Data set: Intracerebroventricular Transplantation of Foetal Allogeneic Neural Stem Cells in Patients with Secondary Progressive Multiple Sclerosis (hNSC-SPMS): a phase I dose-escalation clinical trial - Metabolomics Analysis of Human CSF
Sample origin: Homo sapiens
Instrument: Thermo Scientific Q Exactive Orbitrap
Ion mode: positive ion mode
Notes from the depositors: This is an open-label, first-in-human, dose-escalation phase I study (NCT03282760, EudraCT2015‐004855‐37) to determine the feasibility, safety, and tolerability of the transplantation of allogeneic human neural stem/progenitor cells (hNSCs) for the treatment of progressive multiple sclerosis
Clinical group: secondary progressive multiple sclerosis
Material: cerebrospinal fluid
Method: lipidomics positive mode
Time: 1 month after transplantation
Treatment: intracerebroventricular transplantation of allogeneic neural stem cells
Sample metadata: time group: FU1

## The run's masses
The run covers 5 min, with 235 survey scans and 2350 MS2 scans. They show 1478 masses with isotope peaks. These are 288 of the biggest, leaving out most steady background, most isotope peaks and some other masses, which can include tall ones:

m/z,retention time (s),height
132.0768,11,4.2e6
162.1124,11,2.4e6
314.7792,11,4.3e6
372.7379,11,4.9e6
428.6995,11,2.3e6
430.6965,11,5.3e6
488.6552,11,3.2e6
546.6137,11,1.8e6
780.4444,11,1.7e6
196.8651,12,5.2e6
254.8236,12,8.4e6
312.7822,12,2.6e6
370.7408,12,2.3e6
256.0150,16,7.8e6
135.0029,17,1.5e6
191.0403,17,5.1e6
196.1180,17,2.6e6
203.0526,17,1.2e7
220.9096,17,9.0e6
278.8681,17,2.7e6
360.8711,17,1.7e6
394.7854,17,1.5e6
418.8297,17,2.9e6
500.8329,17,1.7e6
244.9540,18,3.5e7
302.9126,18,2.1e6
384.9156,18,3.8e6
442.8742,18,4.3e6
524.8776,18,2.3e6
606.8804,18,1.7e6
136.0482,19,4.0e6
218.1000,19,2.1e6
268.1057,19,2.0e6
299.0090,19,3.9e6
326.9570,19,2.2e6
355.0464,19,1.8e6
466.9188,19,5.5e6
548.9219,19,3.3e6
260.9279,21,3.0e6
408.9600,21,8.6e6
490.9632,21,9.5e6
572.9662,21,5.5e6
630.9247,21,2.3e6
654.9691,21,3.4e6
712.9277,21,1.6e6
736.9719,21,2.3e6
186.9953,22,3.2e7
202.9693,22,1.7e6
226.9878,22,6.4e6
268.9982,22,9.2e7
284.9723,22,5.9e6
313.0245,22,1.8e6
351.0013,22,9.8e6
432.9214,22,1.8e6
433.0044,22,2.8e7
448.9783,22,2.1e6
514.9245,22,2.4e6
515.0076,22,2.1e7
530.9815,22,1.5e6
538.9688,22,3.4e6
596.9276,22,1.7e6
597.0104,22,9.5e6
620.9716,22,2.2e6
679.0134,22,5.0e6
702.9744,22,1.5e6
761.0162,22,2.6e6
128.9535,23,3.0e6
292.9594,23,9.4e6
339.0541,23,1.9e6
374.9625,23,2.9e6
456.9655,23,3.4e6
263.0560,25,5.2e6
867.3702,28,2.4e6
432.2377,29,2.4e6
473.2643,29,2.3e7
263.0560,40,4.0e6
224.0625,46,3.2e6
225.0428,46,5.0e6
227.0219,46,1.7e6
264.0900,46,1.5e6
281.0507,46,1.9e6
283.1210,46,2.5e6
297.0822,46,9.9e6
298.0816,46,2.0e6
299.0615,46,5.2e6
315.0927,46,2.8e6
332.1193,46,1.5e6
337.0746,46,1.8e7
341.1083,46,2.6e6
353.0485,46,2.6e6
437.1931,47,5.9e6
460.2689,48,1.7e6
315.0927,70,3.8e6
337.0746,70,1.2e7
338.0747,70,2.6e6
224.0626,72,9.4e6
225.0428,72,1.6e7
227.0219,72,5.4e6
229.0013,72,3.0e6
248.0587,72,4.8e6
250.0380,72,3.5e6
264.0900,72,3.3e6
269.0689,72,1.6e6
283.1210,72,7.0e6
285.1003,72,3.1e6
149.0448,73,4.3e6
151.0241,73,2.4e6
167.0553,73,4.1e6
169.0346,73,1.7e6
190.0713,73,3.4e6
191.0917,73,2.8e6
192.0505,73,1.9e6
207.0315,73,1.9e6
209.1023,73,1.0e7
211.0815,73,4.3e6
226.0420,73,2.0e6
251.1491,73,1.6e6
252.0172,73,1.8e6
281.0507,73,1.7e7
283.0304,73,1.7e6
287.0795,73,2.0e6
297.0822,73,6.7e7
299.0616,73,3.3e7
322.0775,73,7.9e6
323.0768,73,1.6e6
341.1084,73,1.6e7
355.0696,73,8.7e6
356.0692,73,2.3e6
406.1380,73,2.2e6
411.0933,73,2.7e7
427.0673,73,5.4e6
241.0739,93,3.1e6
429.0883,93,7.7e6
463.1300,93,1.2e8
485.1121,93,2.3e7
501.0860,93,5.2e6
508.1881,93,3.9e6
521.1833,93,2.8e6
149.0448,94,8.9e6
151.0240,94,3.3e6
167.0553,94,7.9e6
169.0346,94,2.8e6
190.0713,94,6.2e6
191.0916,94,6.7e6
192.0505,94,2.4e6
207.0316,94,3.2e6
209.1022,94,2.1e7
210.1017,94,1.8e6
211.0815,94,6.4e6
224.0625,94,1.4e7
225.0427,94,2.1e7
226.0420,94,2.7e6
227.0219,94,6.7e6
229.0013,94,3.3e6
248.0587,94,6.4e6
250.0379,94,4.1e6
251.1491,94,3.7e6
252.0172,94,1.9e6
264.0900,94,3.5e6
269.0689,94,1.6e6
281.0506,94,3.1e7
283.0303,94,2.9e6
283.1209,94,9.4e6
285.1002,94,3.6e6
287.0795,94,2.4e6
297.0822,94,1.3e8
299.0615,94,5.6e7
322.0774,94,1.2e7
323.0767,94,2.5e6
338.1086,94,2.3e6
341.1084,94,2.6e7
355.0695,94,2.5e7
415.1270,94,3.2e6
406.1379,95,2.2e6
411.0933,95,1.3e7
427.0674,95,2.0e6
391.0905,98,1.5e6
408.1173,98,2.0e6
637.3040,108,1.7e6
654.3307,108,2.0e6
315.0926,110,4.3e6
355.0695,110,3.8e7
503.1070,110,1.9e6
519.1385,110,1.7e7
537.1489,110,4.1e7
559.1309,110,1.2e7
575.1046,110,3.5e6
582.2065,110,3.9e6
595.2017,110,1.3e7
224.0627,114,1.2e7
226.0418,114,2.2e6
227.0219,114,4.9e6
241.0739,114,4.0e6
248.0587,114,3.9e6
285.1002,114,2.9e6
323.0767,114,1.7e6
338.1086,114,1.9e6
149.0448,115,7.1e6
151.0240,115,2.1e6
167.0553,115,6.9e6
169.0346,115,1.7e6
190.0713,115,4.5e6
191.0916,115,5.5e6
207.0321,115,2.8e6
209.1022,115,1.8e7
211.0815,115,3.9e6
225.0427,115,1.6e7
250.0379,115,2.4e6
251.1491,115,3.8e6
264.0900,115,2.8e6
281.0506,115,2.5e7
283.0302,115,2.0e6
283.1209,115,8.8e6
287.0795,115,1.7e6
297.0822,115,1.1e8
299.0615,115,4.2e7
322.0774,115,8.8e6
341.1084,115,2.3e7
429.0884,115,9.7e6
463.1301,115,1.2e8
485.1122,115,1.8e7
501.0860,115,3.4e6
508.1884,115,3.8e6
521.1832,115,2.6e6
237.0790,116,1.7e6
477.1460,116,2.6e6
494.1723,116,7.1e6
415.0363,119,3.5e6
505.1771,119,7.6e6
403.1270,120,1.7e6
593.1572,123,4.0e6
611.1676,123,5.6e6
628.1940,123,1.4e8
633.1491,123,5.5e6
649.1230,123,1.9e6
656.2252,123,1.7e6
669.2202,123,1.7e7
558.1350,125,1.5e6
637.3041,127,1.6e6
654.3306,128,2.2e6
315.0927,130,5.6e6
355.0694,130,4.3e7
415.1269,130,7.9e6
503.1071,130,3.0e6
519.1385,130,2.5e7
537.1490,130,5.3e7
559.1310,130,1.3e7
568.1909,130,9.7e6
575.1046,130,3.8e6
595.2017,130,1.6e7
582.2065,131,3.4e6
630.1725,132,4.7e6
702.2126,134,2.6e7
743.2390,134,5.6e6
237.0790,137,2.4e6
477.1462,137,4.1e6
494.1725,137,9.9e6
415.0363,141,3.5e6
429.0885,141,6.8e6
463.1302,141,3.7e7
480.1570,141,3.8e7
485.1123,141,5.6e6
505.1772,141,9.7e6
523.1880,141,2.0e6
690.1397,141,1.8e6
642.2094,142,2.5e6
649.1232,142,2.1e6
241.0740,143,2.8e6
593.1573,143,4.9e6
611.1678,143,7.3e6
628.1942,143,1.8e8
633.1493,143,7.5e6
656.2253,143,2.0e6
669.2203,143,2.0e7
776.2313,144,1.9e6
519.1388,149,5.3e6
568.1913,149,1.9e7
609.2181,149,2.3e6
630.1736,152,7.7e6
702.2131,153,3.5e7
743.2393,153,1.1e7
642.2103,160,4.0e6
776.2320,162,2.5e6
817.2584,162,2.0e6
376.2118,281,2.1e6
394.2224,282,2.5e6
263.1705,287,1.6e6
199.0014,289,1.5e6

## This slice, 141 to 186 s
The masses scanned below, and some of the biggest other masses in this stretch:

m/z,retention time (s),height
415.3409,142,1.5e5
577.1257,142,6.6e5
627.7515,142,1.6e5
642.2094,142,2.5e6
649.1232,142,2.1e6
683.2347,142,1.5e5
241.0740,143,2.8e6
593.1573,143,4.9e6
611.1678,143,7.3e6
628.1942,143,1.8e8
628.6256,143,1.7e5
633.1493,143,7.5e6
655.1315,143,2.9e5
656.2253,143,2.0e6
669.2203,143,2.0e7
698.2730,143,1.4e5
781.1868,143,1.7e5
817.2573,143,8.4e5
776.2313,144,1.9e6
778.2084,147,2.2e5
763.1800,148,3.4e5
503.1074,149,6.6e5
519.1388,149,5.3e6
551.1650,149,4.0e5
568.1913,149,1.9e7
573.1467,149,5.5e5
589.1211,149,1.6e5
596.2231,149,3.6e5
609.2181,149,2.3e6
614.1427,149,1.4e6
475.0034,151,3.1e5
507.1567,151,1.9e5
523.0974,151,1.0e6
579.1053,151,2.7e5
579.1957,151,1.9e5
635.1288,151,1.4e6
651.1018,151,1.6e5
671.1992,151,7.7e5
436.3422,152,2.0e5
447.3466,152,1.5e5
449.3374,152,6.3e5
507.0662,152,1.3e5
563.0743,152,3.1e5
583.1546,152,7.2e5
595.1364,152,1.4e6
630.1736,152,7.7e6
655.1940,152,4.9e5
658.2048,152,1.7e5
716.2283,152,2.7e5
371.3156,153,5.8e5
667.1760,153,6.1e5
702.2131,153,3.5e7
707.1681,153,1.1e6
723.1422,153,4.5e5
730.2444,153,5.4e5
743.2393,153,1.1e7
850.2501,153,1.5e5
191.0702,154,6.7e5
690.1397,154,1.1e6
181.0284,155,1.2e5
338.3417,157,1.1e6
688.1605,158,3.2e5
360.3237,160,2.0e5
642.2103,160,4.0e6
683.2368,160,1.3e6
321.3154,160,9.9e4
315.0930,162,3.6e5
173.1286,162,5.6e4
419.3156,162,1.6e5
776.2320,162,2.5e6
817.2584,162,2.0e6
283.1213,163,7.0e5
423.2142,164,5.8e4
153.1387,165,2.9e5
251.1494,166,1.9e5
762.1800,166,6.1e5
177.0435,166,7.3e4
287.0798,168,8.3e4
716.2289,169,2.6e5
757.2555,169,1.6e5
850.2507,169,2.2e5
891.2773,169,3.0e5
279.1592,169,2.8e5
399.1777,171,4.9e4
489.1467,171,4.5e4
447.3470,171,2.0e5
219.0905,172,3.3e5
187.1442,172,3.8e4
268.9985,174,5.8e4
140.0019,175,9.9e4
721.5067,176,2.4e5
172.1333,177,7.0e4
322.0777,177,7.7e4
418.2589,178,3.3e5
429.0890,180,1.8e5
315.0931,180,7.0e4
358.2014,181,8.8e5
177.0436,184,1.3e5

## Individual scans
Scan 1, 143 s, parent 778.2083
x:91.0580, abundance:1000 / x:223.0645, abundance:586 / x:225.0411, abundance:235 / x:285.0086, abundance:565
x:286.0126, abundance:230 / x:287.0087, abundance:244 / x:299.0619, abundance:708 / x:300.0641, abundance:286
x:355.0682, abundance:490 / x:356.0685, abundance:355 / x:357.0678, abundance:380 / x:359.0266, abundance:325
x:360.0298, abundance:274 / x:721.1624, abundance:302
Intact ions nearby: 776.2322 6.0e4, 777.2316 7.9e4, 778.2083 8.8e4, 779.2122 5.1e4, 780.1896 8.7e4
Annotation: Likely siloxane background ion.

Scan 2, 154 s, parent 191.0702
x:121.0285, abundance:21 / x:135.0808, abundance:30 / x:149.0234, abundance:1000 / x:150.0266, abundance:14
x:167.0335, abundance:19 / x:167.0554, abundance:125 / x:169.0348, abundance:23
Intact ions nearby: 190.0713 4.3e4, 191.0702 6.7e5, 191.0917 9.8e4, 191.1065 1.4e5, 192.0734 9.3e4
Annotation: The ion is C11H11O3+.
Peak assignments:
- 149.0234 C8H5O3+

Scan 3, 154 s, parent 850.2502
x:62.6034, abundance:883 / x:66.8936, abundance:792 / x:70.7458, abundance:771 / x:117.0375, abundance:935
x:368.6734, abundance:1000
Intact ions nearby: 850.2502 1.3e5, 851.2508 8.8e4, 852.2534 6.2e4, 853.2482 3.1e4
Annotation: Likely siloxane background ion. This scan alone may not settle the call.

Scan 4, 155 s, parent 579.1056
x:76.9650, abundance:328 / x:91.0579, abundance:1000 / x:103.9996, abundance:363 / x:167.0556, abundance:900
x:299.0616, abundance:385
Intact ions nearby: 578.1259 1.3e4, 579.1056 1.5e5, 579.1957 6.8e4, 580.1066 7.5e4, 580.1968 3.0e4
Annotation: Likely siloxane background ion. This scan alone may not settle the call.

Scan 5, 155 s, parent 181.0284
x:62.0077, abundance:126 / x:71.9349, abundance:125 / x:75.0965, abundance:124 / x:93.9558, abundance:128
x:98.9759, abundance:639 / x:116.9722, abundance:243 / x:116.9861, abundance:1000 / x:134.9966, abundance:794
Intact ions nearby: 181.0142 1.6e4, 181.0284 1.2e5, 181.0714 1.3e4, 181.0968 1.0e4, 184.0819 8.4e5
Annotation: Likely inorganic or metal-containing ion.

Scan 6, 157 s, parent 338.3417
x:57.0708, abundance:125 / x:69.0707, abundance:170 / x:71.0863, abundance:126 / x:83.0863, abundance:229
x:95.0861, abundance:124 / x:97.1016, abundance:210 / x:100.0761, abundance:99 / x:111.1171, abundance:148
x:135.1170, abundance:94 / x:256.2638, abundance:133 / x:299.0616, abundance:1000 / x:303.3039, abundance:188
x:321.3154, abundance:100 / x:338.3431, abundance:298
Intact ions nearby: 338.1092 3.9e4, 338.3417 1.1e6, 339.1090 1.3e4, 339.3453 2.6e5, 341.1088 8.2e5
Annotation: The ion is C22H44NO+. Class: Fatty Acyls.
Peak assignments:
- 338.3431 precursor
- 321.3154 C22H41O+
- 256.2638 C16H34NO+
- 135.1170 C10H15+
- 111.1171 C8H15+
- 100.0761 C5H10NO+
- 97.1016 C7H13+
- 95.0861 C7H11+
- 83.0863 C6H11+
- 71.0863 C5H11+
- 69.0707 C5H9+
- 57.0708 C4H9+

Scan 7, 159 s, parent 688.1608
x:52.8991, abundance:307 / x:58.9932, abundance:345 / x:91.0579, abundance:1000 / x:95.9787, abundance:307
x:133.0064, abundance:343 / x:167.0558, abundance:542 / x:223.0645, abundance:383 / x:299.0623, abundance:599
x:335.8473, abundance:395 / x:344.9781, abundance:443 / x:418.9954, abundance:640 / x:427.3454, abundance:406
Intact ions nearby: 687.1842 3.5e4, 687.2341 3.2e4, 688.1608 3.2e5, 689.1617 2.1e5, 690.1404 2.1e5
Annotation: Likely siloxane background ion. This scan alone may not settle the call.

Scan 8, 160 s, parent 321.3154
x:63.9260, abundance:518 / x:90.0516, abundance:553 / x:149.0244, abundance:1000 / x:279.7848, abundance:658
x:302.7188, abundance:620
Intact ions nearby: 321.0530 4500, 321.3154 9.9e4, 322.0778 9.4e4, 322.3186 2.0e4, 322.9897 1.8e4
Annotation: Tentative composition C22H41O+. This scan alone may not settle the call. Some main peaks are unassigned, so the spectrum may be mixed.

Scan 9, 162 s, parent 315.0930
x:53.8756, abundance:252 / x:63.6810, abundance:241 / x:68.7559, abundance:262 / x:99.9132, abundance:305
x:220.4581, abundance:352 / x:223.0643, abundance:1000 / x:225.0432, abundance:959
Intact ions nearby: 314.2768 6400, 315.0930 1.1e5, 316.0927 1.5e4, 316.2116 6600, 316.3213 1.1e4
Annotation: Likely siloxane background ion.

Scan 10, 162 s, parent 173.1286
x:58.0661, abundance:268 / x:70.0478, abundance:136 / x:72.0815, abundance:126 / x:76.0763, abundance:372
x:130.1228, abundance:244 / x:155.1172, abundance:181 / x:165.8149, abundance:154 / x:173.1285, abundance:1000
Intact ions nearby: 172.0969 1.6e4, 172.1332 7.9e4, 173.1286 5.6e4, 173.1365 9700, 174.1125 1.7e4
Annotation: The ion is C8H17N2O2+.
Peak assignments:
- 173.1285 precursor
- 130.1228 C7H16NO+
- 76.0763 C3H10NO+
- 72.0815 C4H10N+
- 58.0661 C3H8N+

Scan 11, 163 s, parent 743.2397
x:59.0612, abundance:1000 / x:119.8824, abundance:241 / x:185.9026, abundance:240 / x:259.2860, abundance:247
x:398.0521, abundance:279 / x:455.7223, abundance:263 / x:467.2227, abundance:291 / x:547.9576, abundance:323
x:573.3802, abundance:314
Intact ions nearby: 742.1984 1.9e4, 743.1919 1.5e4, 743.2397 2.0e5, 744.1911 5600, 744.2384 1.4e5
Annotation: Tentative composition C33H43O19+. This scan alone may not settle the call. Some main peaks are unassigned, so the spectrum may be mixed.

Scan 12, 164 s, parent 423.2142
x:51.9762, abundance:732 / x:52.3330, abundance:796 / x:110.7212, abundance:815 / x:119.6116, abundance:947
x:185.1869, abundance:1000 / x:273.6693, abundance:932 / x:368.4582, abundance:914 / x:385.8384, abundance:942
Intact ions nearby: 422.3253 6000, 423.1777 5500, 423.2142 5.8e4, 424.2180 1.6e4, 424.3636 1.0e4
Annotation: Tentative composition C24H32NaO5+. Another ion of the same compound would help confirm this. Some main peaks are unassigned, so the spectrum may be mixed.

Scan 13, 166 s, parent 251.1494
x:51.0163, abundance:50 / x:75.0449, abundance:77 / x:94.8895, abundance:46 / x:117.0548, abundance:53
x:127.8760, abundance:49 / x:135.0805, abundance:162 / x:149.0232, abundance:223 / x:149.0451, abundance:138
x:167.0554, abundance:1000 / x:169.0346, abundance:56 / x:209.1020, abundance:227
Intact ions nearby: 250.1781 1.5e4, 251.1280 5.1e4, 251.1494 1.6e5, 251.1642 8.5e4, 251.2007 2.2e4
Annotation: Unassigned. The spectrum may be mixed.

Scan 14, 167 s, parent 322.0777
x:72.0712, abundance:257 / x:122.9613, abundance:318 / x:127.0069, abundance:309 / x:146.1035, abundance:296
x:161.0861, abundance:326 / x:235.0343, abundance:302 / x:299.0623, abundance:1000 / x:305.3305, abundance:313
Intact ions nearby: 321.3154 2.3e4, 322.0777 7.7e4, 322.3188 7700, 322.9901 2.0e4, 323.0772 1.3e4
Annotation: Likely siloxane background ion. This scan alone may not settle the call.

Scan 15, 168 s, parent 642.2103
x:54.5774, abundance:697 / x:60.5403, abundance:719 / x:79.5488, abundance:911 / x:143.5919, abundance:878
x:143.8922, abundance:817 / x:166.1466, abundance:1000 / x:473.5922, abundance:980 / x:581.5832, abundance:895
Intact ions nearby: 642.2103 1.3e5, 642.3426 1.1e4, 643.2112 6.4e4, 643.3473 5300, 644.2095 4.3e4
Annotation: Likely siloxane background ion. This scan alone may not settle the call.

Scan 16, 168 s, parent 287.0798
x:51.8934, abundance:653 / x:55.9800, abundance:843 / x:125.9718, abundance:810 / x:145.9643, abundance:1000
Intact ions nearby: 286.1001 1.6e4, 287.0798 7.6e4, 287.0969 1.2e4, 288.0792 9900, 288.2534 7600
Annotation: Tentative composition C12H16ClN2O4+.
Peak assignments:
- 145.9643 C4HClNO3+

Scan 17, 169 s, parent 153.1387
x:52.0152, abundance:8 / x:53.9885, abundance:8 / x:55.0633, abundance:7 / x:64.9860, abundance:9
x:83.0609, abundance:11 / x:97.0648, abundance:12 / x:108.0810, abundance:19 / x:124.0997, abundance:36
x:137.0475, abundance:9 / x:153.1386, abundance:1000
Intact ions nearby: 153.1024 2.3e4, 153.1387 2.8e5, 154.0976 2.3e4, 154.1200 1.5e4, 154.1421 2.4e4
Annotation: The ion is C9H17N2+. This scan alone may not settle the call.
Peak assignments:
- 153.1386 precursor
- 108.0810 C7H10N+
- 83.0609 C4H7N2+

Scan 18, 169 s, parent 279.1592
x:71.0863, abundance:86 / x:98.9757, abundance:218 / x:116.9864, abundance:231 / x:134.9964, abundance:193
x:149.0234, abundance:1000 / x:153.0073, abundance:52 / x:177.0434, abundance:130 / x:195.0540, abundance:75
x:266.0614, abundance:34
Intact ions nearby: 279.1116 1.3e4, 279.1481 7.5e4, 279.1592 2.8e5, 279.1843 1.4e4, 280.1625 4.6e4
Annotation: [M+H]+ of C16H22O4; best candidate, uncertain: MEHP, CCCCC(CC)COC(=O)c1ccccc1C(=O)O. Class: Benzene and substituted derivatives.
Peak assignments:
- 149.0234 C8H5O3+
- 71.0863 C5H11+
Chance of each structure for C16H22O4 [M+H]+:
- 0.54 MEHP, CCCCC(CC)COC(=O)c1ccccc1C(=O)O
- 0.08 Dibutyl phthalate, CCCCOC(=O)c1ccccc1C(=O)OCCCC
- 0.06 Octyl hydrogen phthalate, CCCCCCCCOC(=O)c1ccccc1C(=O)O
- 0.04 Diisobutyl phthalate, CC(C)COC(=O)c1ccccc1C(=O)OCC(C)C
- 0.28 not listed

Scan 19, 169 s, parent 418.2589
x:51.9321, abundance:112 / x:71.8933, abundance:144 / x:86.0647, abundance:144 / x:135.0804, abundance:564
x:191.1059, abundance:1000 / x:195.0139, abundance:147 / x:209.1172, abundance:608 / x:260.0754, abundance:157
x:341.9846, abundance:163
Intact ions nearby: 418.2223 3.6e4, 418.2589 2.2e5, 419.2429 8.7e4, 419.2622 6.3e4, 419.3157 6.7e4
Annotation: The ion is C24H36NO5+. This scan alone may not settle the call.

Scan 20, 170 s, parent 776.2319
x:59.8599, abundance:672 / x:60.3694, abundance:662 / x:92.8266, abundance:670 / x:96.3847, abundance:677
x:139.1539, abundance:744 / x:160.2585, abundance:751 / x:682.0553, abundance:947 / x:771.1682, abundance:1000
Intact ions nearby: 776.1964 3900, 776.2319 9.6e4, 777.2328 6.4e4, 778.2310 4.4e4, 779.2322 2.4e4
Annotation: Likely siloxane background ion. This scan alone may not settle the call.

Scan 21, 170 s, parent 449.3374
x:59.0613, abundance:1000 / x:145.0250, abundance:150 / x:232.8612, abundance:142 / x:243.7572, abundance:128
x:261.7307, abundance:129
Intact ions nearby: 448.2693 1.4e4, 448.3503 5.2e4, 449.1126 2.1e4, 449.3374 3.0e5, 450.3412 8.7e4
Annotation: Tentative composition C26H45N2O4+.
Peak assignments:
- 145.0250 C4H5N2O4+
- 59.0613 C2H7N2+

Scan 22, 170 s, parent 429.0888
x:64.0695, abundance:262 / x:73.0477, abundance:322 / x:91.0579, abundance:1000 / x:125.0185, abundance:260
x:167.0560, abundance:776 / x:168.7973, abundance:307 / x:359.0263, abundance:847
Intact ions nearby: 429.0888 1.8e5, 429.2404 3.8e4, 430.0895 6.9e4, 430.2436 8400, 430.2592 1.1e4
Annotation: Likely siloxane background ion.

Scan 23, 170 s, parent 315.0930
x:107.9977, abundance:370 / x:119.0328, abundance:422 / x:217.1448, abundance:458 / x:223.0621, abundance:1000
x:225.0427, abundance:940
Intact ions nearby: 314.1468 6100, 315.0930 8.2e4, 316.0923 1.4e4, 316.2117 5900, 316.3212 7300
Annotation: Likely siloxane background ion. This scan alone may not settle the call.

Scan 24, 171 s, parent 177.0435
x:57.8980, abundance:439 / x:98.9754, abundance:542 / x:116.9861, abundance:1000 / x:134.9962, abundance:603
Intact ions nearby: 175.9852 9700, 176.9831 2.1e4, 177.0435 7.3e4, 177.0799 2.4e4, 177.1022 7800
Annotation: Likely calcium adduct ion: CaC5H13O4+.

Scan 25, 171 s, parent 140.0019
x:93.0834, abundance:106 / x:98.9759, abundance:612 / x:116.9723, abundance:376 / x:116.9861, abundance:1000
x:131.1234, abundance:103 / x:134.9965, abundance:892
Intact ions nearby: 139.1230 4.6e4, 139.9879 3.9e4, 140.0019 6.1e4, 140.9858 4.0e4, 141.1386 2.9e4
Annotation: Likely inorganic or metal-containing ion. The spectrum may be mixed.

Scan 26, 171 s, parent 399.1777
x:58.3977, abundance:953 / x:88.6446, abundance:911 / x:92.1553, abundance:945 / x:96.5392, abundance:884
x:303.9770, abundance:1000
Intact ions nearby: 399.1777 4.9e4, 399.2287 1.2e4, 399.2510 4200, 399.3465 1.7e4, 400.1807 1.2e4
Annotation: The ion is C21H28NaO6+. Another ion of the same compound would help confirm this. Some main peaks are unassigned, so the spectrum may be mixed.

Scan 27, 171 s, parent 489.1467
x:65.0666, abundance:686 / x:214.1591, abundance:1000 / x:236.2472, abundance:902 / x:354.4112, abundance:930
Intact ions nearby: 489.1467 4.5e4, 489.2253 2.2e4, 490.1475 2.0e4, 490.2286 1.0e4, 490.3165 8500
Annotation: Likely Clc1ccc(C2(Cn3ccnc3)OCC(COc3ccc(N4CCNCC4)cc3)O2)c(Cl)c1 (C24H26Cl2N4O3, [M+H]+). Some main peaks are unassigned, so the spectrum may be mixed.

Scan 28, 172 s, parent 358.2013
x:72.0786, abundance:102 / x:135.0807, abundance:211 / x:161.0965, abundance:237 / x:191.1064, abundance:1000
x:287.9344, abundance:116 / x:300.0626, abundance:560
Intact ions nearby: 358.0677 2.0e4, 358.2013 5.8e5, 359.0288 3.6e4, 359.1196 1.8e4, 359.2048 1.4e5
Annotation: Likely Bisphenol A diglycidyl ether, CC(C)(c1ccc(OCC2CO2)cc1)c1ccc(OCC2CO2)cc1 (C21H24O4, [M+NH4]+). Class: Benzene and substituted derivatives.
Peak assignments:
- 191.1064 C12H15O2+ (*C(C)(C)c1ccc(OCC2CO2)cc1)
- 161.0965 C11H13O+
- 135.0807 C9H11O+
Chance of each structure for C21H24O4 [M+NH4]+:
- 0.85 Bisphenol A diglycidyl ether, CC(C)(c1ccc(OCC2CO2)cc1)c1ccc(OCC2CO2)cc1
- 0.15 not listed

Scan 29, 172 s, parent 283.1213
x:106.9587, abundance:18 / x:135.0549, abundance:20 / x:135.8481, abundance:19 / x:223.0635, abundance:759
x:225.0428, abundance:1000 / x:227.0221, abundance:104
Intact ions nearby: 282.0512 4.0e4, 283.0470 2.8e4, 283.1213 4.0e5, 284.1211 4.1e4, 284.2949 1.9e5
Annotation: Likely siloxane background ion.

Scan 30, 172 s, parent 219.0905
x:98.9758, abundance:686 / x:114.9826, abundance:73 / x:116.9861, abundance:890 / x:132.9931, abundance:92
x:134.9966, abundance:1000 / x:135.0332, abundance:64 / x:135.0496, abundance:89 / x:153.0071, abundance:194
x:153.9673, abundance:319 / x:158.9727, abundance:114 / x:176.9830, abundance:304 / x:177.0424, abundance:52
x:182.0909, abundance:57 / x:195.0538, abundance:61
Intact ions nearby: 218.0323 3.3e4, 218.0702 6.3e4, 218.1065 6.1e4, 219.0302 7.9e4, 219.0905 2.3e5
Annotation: Likely calcium adduct ion: CaC8H19O4+.

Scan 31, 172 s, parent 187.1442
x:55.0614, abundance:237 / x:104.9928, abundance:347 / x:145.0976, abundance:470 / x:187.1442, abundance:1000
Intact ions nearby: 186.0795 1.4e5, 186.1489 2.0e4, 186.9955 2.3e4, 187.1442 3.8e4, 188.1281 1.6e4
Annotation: Likely formula C9H18N2O2 ([M+H]+, ion C9H19N2O2+). The spectrum may be mixed.

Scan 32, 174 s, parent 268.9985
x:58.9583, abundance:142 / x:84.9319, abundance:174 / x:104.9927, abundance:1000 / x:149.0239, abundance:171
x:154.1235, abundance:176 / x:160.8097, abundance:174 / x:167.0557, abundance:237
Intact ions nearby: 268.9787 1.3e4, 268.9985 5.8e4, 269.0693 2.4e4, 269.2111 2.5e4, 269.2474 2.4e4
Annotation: Likely salt cluster ion: C6H9O6Na4+. This scan alone may not settle the call. The spectrum may be mixed.

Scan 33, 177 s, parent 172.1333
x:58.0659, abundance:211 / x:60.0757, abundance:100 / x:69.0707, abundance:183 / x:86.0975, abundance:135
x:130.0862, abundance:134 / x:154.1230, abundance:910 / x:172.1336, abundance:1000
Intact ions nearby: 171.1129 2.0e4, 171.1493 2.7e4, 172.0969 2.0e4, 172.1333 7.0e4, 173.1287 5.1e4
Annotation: Likely formula C9H17NO2 ([M+H]+, ion C9H18NO2+).
Peak assignments:
- 172.1336 precursor
- 154.1230 C9H16NO+
- 130.0862 C6H12NO2+
- 86.0975 C5H12N+
- 69.0707 C5H9+
- 58.0659 C3H8N+

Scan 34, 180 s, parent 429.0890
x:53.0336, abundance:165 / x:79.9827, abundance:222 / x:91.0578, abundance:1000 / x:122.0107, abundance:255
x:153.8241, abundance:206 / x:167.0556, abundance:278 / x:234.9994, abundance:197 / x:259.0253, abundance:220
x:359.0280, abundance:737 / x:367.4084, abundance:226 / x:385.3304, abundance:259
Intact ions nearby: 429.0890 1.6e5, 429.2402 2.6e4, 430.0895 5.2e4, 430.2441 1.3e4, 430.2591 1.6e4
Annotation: Likely siloxane background ion. This scan alone may not settle the call.

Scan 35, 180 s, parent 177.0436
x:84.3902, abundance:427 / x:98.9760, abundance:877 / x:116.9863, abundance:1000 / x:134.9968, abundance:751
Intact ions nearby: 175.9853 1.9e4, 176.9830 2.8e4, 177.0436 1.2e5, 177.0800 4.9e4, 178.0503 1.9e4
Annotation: Likely calcium adduct ion: CaC5H13O4+.

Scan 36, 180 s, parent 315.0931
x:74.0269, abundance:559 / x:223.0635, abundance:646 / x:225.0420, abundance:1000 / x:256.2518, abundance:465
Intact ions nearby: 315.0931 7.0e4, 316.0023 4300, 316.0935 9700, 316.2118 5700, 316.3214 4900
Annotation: Likely siloxane background ion. This scan alone may not settle the call.

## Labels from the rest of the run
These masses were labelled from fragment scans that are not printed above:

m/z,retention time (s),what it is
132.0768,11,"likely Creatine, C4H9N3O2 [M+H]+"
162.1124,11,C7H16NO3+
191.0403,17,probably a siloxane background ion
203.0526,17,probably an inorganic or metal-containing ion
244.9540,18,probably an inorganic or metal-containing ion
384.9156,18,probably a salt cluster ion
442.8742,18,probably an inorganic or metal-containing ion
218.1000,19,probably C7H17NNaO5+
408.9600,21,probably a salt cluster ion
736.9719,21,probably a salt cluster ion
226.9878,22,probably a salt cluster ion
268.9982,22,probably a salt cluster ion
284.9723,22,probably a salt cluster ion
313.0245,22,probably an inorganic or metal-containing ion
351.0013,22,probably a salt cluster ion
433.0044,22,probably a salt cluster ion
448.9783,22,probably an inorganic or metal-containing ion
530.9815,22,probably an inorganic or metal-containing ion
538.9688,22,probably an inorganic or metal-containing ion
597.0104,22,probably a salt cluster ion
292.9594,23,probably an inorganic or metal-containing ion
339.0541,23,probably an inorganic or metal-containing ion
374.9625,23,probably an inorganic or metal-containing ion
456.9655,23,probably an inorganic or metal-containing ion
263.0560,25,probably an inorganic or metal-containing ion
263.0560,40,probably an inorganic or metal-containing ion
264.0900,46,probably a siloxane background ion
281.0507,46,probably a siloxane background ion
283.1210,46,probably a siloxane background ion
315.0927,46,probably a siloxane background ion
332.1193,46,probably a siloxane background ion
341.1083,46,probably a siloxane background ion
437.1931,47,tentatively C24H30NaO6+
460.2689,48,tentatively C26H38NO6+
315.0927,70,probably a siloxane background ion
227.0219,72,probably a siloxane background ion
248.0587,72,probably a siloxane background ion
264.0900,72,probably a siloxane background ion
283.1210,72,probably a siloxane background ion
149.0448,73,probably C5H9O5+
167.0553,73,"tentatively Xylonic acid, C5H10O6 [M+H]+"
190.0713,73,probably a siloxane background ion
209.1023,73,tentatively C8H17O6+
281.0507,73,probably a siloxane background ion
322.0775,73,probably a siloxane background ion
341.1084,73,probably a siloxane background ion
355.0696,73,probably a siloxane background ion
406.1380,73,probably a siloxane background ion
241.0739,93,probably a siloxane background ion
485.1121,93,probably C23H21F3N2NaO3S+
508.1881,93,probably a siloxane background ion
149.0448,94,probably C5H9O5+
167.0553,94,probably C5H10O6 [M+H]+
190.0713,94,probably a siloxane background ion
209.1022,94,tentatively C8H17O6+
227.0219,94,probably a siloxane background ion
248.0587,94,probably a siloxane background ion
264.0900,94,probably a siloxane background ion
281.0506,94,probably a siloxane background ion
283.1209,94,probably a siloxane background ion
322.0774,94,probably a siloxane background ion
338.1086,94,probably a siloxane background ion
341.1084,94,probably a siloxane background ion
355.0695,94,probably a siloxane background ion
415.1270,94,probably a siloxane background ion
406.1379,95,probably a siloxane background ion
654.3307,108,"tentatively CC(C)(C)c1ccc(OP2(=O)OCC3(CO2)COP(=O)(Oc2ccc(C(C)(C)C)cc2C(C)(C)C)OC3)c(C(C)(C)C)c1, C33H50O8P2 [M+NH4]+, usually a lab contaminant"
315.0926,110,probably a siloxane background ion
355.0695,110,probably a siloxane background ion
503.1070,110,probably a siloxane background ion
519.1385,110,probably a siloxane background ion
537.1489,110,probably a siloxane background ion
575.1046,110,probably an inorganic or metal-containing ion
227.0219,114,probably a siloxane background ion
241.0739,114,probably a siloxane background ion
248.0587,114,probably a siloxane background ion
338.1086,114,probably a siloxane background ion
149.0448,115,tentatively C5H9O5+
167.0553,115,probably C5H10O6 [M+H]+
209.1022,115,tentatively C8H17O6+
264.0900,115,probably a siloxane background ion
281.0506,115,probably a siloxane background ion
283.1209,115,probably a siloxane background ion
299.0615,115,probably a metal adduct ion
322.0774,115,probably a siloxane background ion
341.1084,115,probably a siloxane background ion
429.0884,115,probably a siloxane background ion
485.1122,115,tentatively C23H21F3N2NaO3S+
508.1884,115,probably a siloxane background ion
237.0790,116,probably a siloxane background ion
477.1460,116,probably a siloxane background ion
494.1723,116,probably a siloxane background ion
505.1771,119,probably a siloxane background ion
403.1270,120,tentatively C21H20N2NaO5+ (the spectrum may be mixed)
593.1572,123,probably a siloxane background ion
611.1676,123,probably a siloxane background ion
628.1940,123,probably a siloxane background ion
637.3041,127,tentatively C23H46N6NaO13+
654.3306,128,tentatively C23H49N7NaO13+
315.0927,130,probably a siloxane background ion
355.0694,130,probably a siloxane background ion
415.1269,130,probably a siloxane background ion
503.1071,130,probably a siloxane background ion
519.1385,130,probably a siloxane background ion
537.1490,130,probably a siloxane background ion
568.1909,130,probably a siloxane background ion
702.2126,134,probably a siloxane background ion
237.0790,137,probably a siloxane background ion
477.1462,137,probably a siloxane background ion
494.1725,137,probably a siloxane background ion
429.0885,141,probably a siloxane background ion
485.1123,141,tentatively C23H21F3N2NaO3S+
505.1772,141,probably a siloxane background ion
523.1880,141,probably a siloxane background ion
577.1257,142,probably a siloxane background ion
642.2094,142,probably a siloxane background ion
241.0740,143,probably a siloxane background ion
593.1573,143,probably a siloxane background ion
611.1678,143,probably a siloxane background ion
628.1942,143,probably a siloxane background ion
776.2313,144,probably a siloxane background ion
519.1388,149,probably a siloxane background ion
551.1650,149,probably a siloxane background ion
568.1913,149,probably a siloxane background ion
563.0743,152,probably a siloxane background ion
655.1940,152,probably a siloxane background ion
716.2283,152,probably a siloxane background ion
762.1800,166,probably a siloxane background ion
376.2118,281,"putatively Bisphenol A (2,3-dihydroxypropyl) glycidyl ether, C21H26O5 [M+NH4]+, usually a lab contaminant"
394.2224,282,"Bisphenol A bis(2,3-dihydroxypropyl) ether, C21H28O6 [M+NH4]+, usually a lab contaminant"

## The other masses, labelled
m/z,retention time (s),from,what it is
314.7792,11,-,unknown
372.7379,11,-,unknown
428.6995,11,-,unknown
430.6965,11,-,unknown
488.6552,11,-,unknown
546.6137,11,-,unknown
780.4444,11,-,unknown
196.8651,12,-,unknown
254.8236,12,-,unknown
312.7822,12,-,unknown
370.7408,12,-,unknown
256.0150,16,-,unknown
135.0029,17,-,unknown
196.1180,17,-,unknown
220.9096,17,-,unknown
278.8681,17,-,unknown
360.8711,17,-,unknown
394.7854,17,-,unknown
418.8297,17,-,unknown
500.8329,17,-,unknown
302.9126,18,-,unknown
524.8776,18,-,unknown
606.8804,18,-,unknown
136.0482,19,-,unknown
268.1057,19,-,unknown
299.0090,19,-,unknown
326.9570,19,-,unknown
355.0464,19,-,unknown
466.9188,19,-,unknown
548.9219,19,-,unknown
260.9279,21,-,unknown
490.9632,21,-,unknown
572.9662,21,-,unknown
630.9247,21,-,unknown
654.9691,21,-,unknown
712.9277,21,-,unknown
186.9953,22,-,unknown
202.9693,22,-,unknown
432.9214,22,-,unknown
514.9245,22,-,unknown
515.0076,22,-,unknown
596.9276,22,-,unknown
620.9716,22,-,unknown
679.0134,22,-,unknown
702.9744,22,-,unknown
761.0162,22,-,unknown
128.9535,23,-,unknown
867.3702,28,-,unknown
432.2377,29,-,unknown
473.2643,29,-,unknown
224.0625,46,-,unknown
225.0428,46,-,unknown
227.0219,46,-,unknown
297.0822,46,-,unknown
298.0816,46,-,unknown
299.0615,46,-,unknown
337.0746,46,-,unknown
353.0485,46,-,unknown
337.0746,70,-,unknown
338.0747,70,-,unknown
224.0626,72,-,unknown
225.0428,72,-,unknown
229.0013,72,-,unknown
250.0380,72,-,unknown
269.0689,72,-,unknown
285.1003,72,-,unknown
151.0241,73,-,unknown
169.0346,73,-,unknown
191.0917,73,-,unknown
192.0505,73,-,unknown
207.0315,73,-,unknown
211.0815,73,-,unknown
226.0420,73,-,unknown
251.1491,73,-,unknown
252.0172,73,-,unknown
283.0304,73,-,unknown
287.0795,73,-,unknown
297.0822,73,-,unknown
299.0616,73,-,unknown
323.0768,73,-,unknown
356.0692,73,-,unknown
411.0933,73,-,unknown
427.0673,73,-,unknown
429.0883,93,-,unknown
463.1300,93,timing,probably [M+H]+ of the molecule that gives 485.1121 (C23H21F3N2O3S)
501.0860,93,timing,probably [M+K]+ of the molecule that gives 485.1121 (C23H21F3N2O3S)
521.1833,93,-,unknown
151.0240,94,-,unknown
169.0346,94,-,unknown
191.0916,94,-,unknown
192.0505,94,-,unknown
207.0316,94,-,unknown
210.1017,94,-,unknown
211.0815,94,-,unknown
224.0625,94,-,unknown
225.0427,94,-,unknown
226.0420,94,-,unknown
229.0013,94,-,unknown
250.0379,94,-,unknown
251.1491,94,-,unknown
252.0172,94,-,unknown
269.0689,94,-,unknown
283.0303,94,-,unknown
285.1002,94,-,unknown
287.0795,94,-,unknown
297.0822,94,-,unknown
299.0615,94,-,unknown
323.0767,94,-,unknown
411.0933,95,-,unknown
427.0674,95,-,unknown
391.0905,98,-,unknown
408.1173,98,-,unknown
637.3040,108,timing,"probably [M+H]+ of the molecule that gives 654.3307 (C33H50O8P2), usually a lab contaminant"
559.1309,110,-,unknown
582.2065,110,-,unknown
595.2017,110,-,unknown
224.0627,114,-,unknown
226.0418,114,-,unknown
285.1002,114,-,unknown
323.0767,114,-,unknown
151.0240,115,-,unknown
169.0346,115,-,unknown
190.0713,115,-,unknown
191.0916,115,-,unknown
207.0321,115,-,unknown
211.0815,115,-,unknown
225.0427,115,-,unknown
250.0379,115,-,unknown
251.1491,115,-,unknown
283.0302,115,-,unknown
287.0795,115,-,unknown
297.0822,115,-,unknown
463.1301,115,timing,probably [M+H]+ of the molecule that gives 485.1122 (tentatively C23H21F3N2O3S)
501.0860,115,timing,probably [M+K]+ of the molecule that gives 485.1122 (tentatively C23H21F3N2O3S)
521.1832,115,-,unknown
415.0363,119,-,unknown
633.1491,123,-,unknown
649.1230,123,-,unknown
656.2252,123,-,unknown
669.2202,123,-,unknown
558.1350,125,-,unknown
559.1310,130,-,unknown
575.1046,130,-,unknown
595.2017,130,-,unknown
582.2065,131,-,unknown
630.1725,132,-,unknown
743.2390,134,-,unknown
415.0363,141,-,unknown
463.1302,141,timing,probably [M+H]+ of the molecule that gives 485.1123 (tentatively C23H21F3N2O3S)
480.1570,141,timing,probably [M+NH4]+ of the molecule that gives 485.1123 (tentatively C23H21F3N2O3S)
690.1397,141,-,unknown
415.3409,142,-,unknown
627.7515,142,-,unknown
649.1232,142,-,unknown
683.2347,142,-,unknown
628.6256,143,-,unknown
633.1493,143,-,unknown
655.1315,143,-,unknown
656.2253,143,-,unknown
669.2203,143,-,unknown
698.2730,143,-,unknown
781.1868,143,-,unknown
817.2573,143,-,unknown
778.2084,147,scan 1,probably a siloxane background ion
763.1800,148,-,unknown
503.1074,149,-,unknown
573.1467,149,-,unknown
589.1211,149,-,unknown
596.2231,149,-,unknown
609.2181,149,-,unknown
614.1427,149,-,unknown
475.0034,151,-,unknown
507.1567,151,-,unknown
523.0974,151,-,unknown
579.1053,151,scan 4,probably a siloxane background ion
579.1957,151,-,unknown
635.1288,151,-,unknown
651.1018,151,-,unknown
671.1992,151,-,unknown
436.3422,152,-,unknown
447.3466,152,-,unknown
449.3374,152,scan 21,tentatively C26H45N2O4+
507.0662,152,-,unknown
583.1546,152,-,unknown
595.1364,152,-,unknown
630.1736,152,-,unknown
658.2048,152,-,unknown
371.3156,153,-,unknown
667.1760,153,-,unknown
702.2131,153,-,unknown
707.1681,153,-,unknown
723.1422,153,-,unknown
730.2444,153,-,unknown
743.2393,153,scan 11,tentatively C33H43O19+ (the spectrum may be mixed)
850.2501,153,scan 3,probably a siloxane background ion
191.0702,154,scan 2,C11H11O3+
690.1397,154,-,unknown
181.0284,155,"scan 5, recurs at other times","probably an inorganic or metal-containing ion (perhaps background, or a peak's tail)"
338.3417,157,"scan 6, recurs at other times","C22H44NO+ (perhaps background, or a peak's tail)"
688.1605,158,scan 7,probably a siloxane background ion
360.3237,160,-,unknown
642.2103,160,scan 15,probably a siloxane background ion
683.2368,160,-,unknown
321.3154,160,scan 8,tentatively C22H41O+ (the spectrum may be mixed)
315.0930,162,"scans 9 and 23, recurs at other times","probably a siloxane background ion (perhaps background, or a peak's tail)"
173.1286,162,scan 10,C8H17N2O2+
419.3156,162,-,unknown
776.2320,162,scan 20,probably a siloxane background ion
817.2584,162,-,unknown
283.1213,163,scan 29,probably a siloxane background ion
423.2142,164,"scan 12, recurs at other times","tentatively C24H32NaO5+ (the spectrum may be mixed) (perhaps background, or a peak's tail)"
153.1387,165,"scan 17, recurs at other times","probably C9H17N2+ (perhaps background, or a peak's tail)"
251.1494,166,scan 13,unknown
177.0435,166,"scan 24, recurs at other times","probably a calcium adduct ion (perhaps background, or a peak's tail)"
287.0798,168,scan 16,tentatively C12H16ClN2O4+
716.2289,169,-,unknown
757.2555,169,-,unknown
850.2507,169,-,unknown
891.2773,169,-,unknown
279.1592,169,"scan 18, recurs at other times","tentatively MEHP, C16H22O4 [M+H]+, usually a lab contaminant (perhaps background, or a peak's tail)"
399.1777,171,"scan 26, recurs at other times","probably C21H28NaO6+ (the spectrum may be mixed) (perhaps background, or a peak's tail)"
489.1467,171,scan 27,"likely Clc1ccc(C2(Cn3ccnc3)OCC(COc3ccc(N4CCNCC4)cc3)O2)c(Cl)c1, C24H26Cl2N4O3 [M+H]+ (the spectrum may be mixed)"
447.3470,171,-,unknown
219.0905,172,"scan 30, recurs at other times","probably a calcium adduct ion (perhaps background, or a peak's tail)"
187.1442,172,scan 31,probably C9H18N2O2 [M+H]+ (the spectrum may be mixed)
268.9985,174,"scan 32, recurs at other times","probably a salt cluster ion (perhaps background, or a peak's tail)"
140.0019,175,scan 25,probably an inorganic or metal-containing ion
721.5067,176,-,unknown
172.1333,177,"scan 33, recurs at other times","probably C9H17NO2 [M+H]+ (perhaps background, or a peak's tail)"
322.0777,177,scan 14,probably a siloxane background ion
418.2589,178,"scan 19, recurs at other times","probably C24H36NO5+ (perhaps background, or a peak's tail)"
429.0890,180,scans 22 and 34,probably a siloxane background ion
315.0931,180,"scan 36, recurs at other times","probably a siloxane background ion (perhaps background, or a peak's tail)"
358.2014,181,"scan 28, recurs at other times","likely Bisphenol A diglycidyl ether, C21H24O4 [M+NH4]+, usually a lab contaminant (perhaps background, or a peak's tail)"
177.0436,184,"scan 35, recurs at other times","probably a calcium adduct ion (perhaps background, or a peak's tail)"
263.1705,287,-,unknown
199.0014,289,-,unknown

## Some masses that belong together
- At 93 s, 3 masses probably come from one molecule, C23H21F3N2O3S: 485.1121 [M+Na]+, 463.1300 [M+H]+ and 501.0860 [M+K]+.
- At 108 s, 2 masses probably come from one molecule, tentatively CC(C)(C)c1ccc(OP2(=O)OCC3(CO2)COP(=O)(Oc2ccc(C(C)(C)C)cc2C(C)(C)C)OC3)c(C(C)(C)C)c1 (C33H50O8P2), usually a lab contaminant: 654.3307 [M+NH4]+ and 637.3040 [M+H]+.
- At 115 s, 3 masses probably come from one molecule, C23H21F3N2O3S: 485.1122 [M+Na]+, 463.1301 [M+H]+ and 501.0860 [M+K]+.
- At 141 s, 3 masses probably come from one molecule, C23H21F3N2O3S: 485.1123 [M+Na]+, 463.1302 [M+H]+ and 480.1570 [M+NH4]+.